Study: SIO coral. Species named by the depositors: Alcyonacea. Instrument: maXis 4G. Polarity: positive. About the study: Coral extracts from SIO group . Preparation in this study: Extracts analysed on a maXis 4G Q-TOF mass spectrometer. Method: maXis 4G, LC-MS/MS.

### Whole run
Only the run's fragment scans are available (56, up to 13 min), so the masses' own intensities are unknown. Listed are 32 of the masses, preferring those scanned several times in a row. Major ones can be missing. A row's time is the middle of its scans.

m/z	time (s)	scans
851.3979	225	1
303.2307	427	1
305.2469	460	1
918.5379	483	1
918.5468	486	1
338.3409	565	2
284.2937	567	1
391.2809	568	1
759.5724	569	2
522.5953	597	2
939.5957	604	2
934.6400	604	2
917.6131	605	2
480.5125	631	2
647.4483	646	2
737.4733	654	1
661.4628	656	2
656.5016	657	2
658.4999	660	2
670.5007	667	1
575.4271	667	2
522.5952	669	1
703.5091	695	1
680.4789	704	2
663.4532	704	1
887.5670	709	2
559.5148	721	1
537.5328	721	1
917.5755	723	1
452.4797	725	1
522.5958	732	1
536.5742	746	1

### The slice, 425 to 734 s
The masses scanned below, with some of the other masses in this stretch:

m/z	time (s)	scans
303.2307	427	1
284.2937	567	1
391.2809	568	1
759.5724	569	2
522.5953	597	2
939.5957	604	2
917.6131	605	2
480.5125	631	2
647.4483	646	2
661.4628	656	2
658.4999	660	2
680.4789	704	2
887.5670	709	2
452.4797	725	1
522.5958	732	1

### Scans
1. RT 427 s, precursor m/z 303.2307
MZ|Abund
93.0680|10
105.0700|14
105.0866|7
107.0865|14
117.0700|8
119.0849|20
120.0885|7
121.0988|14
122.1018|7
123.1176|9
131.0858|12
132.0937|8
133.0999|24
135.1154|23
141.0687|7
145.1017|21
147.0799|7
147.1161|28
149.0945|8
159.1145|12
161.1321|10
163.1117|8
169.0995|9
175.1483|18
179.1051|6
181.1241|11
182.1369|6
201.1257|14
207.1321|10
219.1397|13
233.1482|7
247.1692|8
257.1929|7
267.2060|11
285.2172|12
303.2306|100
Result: The ion is C20H31O2+.

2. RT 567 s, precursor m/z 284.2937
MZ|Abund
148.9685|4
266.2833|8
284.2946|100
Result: Best ion formula, uncertain: C18H38NO+. A better scan would help confirm this.
Peaks:
284.2946 precursor
266.2833 C18H36N+ (H2O lost)

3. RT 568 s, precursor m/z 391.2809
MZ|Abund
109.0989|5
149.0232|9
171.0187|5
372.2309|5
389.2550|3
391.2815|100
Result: The ion is C22H40NaO4+.

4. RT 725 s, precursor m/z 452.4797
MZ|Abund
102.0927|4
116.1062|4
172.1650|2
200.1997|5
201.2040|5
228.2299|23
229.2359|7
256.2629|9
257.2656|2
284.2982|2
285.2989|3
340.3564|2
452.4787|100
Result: The ion is C30H62NO+. A better scan would help confirm this.

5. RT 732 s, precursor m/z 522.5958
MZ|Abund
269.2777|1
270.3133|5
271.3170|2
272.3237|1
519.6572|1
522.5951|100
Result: The ion is C36H76N+.

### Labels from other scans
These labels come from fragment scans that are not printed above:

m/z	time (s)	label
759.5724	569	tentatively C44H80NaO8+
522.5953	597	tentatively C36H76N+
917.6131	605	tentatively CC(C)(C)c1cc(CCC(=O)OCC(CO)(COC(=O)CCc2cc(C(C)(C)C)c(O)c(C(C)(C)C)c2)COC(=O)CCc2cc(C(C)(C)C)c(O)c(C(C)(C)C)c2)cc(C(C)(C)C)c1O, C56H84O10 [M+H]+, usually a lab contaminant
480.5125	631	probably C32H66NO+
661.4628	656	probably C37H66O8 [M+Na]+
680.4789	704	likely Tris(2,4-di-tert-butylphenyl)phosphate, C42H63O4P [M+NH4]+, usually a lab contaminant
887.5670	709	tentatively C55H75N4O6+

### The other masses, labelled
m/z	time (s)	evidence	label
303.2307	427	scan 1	probably C20H31O2+
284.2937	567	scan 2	tentatively C18H38NO+
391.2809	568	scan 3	probably C22H40NaO4+
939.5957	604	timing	probably [M+Na]+ of the molecule that gives 917.6131 (C56H84O10), usually a lab contaminant
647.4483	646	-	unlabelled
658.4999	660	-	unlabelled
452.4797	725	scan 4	probably C30H62NO+
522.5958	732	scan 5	probably C36H76N+

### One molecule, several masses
- At 605 s, 2 masses probably come from one molecule, tentatively CC(C)(C)c1cc(CCC(=O)OCC(CO)(COC(=O)CCc2cc(C(C)(C)C)c(O)c(C(C)(C)C)c2)COC(=O)CCc2cc(C(C)(C)C)c(O)c(C(C)(C)C)c2)cc(C(C)(C)C)c1O (C56H84O10), usually a lab contaminant: 917.6131 [M+H]+ and 939.5957 [M+Na]+.